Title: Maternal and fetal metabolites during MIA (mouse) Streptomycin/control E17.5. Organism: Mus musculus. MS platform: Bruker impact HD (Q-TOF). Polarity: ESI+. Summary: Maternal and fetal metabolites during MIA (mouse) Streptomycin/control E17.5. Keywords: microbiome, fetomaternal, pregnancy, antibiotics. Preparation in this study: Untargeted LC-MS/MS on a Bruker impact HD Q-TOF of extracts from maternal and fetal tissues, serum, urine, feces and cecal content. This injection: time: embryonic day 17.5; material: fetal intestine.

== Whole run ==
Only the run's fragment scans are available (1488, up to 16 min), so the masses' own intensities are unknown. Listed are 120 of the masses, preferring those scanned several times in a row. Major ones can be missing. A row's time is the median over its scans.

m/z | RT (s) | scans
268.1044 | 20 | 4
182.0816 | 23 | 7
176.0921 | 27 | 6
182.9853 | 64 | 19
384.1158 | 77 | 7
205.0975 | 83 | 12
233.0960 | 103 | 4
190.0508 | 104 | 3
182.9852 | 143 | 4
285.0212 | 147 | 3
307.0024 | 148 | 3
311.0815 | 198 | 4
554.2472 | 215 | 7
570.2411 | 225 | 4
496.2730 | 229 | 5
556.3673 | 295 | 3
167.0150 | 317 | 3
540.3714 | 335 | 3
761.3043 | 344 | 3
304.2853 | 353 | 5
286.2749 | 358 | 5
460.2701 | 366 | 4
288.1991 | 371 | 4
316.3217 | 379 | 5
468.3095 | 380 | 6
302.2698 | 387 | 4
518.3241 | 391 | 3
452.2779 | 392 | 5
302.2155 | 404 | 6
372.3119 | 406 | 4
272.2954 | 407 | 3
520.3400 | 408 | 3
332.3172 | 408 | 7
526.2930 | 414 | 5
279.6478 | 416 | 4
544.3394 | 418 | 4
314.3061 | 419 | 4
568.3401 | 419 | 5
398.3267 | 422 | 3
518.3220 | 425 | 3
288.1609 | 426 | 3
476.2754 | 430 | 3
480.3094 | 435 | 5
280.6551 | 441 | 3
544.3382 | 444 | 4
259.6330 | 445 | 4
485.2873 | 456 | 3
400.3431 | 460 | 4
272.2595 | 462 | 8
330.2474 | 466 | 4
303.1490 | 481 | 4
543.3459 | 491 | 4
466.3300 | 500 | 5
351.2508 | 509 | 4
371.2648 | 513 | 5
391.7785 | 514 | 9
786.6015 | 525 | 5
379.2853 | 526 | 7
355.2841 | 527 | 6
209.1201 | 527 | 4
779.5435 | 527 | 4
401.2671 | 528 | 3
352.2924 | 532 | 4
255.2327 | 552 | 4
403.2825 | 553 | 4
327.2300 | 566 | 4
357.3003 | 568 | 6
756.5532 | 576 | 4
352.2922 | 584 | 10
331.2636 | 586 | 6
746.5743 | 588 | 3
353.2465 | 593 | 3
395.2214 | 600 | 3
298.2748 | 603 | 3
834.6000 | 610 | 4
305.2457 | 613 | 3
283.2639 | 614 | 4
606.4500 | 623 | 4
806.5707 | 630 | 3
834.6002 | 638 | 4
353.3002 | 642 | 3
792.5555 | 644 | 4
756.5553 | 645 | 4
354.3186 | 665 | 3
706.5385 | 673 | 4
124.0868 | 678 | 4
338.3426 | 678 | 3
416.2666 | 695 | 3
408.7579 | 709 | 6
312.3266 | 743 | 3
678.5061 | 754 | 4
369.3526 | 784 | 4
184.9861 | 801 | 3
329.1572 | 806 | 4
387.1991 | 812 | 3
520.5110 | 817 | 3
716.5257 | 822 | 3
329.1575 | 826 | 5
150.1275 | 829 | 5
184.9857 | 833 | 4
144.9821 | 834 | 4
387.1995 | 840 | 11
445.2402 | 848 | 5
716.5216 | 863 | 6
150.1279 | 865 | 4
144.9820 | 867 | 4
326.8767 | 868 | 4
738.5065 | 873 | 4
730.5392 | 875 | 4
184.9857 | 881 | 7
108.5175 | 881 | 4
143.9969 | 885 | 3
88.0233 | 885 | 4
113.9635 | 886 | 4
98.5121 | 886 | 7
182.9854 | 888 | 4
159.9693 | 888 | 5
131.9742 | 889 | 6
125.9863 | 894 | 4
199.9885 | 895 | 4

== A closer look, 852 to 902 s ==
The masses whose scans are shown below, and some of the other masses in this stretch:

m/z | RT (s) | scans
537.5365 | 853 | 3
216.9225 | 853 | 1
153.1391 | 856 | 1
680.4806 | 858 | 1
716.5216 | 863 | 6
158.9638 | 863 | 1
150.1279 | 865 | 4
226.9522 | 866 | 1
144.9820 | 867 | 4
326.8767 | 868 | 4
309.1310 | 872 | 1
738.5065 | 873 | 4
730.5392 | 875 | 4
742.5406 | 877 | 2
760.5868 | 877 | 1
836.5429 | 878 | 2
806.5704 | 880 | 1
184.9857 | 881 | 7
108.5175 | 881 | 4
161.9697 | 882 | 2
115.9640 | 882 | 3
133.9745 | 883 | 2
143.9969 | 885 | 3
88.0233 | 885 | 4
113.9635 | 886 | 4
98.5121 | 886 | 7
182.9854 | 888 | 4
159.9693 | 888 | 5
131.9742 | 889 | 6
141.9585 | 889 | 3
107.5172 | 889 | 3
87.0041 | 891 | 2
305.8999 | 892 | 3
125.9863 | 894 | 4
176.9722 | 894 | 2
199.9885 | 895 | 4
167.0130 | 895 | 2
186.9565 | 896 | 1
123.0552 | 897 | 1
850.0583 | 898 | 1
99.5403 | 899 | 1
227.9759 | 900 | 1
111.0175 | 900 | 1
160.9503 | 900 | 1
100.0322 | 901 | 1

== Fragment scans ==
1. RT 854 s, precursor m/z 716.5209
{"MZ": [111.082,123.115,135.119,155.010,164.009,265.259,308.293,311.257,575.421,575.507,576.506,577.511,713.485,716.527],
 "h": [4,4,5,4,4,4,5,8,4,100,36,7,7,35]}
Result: Level 3: PE 34:2 | C39H74NO8P | [M+H]+.
Peak assignments:
  155.010 C3H8O5P+
  311.257 C19H35O3+
  716.527 precursor

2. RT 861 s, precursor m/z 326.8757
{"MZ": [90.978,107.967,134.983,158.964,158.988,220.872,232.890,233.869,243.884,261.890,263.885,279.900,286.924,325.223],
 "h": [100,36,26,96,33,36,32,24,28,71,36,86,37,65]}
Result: Reads as inorganic or metal-containing ion. (p = 0.65)

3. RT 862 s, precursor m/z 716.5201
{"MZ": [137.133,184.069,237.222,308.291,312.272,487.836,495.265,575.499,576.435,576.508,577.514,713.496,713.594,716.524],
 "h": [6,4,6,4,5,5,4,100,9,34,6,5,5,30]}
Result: PE 34:2, C39H74NO8P, [M+H]+; phosphatidylethanolamine by its class-specific fragments.
Peak assignments:
  137.133 C10H17+
  237.222 C16H29O+
  716.524 precursor

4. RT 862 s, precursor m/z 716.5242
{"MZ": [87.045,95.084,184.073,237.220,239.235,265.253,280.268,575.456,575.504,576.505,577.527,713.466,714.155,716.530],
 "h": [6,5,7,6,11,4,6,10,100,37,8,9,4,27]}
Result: The ion is C39H75NO8P+. (p = 1.00). Class: Glycerophospholipids.
Peak assignments:
  87.045 C4H7O2+
  184.073 C5H15NO4P+
  575.456 C35H61NO5+•
  575.504 C37H67O4+
  716.530 precursor

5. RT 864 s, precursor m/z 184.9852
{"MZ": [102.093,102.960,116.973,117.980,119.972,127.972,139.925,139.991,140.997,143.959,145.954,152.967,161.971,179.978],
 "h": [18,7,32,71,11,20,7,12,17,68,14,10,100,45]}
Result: Reads as inorganic or metal-containing ion. (p = 0.80)

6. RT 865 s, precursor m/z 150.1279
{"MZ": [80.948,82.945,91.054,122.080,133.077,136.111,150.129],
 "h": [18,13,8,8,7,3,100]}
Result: Ion formula probably C10H16N+.

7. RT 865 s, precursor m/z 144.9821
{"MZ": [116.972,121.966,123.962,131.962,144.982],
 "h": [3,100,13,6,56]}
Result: Reads as inorganic or metal-containing ion. (p = 0.80)

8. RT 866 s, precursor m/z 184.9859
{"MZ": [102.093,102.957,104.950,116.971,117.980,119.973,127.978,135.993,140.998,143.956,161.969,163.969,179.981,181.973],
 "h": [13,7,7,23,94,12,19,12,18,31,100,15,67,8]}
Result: Reads as inorganic or metal-containing ion. (p = 0.80)

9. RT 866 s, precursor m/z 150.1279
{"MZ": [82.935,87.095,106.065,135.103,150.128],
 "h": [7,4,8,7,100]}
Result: The ion is C10H16N+.

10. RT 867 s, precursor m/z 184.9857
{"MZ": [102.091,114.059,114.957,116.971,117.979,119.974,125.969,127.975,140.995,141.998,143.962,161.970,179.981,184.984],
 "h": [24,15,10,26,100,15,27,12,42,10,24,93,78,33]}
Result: Reads as inorganic or metal-containing ion. (p = 0.80)

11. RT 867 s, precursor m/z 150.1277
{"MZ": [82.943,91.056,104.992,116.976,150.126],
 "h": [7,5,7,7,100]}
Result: Ion formula probably C10H16N+.

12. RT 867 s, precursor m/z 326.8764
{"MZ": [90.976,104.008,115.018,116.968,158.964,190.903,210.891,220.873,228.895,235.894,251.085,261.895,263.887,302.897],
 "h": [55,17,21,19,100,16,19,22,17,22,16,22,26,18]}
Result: Reads as inorganic or metal-containing ion. (p = 0.65)

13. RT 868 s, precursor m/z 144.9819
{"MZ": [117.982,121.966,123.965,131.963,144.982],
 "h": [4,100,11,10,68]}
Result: Reads as inorganic or metal-containing ion. (p = 0.80)

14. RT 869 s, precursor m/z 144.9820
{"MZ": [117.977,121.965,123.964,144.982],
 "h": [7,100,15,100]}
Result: Reads as inorganic or metal-containing ion. (p = 0.80)

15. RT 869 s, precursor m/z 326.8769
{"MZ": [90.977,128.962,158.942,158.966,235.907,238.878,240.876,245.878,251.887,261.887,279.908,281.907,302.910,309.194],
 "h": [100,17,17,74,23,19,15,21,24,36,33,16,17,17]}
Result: Reads as inorganic or metal-containing ion. (p = 0.65)

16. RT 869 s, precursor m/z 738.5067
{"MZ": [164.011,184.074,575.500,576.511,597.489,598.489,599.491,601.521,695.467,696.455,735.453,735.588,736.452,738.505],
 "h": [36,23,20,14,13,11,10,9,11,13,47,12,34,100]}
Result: Ion formula probably C39H74NNaO8P+. This ion alone may not settle the call. (p = 0.79).
Peak assignments:
  575.500 C35H68NaO4+
  696.455 C36H68NNaO8P+ loss of C3H6
  738.505 precursor

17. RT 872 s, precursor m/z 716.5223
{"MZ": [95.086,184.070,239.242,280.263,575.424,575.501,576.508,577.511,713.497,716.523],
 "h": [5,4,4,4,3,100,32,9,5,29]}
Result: phosphatidylethanolamine; PE 34:2; C39H74NO8P; [M+H]+. Sum composition; the individual chains are not resolved.
Peak assignments:
  95.086 C7H11+
  575.501 C37H67O4+
  716.523 precursor

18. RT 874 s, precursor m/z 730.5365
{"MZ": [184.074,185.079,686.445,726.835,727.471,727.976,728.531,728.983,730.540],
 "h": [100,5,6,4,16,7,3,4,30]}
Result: Ion C40H77NO8P+, likely [M+H]+ of C40H76NO8P; structure open. (p = 0.85). Class: Glycerophospholipids. This scan alone may not settle the call.
Peak assignments:
  184.074 C5H15NO4P+
  730.540 precursor

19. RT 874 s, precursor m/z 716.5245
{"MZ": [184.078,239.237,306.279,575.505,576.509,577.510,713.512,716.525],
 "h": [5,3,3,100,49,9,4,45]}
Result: The ion is C39H75NO8P+. (p = 1.00).
Peak assignments:
  575.505 C37H67O4+
  716.525 precursor

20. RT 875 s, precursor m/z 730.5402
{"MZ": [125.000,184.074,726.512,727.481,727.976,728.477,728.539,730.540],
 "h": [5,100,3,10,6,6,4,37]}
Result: Ion C40H77NO8P+, likely [M+H]+ of C40H76NO8P; structure open. (p = 0.91). Class: Glycerophospholipids. This scan alone may not settle the call.
Peak assignments:
  125.000 C2H6O4P+
  184.074 C5H15NO4P+
  730.540 precursor

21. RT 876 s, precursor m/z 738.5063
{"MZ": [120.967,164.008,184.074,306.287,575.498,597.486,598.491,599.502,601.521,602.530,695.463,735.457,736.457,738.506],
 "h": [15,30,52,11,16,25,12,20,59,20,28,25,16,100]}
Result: The ion is C39H74NNaO8P+. (p = 0.96). Class: Glycerophospholipids.
Peak assignments:
  164.008 C2H8NNaO4P+
  575.498 C35H68NaO4+
  599.502 C37H68NaO4+
  695.463 C37H69NaO8P+ loss of C2H5N
  738.506 precursor

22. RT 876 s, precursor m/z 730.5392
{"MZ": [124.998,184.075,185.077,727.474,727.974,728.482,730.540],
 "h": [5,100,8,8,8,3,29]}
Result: [M+H]+ of PC 32:2, C40H76NO8P (rule-based lipid annotation).

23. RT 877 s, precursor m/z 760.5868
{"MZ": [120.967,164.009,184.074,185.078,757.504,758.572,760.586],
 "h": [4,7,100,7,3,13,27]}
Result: Fragments are those of a phosphatidylcholine. Mass fits PC 34:1, C42H82NO8P, as [M+H]+.
Peak assignments:
  184.074 C5H15NO4P+
  760.586 precursor

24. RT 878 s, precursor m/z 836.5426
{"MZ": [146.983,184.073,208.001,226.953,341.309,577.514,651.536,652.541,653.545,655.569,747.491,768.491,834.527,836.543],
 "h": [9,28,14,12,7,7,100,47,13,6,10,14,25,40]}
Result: Ion C46H79NO10P+, likely [M+H]+ of C46H78NO10P; structure open. (p = 0.88). Class: Glycerophospholipids.
Peak assignments:
  184.073 C5H15NO4P+
  208.001 C5H7NO6P+
  651.536 C43H71O4+
  768.491 C42H73O10P+•
  836.543 precursor

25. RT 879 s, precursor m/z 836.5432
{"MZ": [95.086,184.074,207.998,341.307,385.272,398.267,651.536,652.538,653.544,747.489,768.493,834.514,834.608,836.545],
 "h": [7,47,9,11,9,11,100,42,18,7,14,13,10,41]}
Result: Ion C46H79NO10P+, likely [M+H]+ of C46H78NO10P; structure open. (p = 0.93). Class: Glycerophospholipids.
Peak assignments:
  95.086 C7H11+
  184.074 C5H15NO4P+
  341.307 C24H39N+•
  385.272 C18H42O6P+
  651.536 C43H71O4+
  836.545 precursor

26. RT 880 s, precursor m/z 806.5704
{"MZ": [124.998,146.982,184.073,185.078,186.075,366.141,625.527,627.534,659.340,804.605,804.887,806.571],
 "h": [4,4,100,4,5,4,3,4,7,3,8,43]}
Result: Ion C46H81NO8P+, likely [M+H]+ of C46H80NO8P; structure open. (p = 0.98).
Peak assignments:
  184.073 C5H15NO4P+
  806.571 precursor

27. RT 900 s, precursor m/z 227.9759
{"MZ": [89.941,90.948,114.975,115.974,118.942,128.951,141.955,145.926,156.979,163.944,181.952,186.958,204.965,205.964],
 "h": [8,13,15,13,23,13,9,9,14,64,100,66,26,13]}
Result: Reads as inorganic or metal-containing ion. (p = 0.65)

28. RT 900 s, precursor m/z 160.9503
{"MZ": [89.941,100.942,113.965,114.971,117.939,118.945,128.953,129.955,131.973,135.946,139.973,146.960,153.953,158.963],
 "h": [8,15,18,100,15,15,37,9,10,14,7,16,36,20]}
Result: Reads as inorganic or metal-containing ion. (p = 0.65)

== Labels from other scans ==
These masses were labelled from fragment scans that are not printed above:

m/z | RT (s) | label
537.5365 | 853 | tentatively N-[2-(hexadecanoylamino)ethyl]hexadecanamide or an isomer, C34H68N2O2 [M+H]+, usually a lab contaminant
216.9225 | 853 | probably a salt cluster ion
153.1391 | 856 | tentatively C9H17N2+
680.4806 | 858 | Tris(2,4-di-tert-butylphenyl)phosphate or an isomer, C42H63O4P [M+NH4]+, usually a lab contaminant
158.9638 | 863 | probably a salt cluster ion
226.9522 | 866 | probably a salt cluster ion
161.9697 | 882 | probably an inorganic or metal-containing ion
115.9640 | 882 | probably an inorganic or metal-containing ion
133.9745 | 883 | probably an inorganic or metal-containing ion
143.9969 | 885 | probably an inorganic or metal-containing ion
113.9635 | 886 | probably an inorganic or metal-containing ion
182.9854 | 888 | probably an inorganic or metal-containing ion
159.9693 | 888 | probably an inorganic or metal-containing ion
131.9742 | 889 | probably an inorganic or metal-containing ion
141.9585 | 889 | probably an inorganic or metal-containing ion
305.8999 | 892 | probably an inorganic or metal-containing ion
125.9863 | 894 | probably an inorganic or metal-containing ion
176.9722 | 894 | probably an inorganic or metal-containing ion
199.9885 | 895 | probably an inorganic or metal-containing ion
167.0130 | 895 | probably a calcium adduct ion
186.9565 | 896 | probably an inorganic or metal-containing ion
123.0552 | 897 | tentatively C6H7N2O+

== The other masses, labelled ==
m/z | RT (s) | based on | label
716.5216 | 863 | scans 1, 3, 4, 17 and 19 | PE 34:2, C39H74NO8P [M+H]+
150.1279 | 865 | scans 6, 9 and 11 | tentatively C10H16N+
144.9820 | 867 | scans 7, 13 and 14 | probably an inorganic or metal-containing ion
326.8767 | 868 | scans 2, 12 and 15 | probably an inorganic or metal-containing ion
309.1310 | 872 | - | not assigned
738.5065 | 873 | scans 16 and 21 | tentatively C39H74NNaO8P+
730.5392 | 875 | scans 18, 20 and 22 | PC 32:2, C40H76NO8P [M+H]+
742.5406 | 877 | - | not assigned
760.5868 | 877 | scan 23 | PC 34:1, C42H82NO8P [M+H]+
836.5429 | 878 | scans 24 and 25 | probably C46H78NO10P [M+H]+
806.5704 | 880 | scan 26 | probably C46H80NO8P [M+H]+
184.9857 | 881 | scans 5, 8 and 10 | probably an inorganic or metal-containing ion
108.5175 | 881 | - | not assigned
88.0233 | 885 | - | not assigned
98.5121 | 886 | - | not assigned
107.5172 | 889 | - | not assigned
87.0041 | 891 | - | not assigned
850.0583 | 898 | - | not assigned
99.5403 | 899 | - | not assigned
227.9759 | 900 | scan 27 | probably an inorganic or metal-containing ion
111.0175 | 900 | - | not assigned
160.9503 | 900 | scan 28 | probably an inorganic or metal-containing ion
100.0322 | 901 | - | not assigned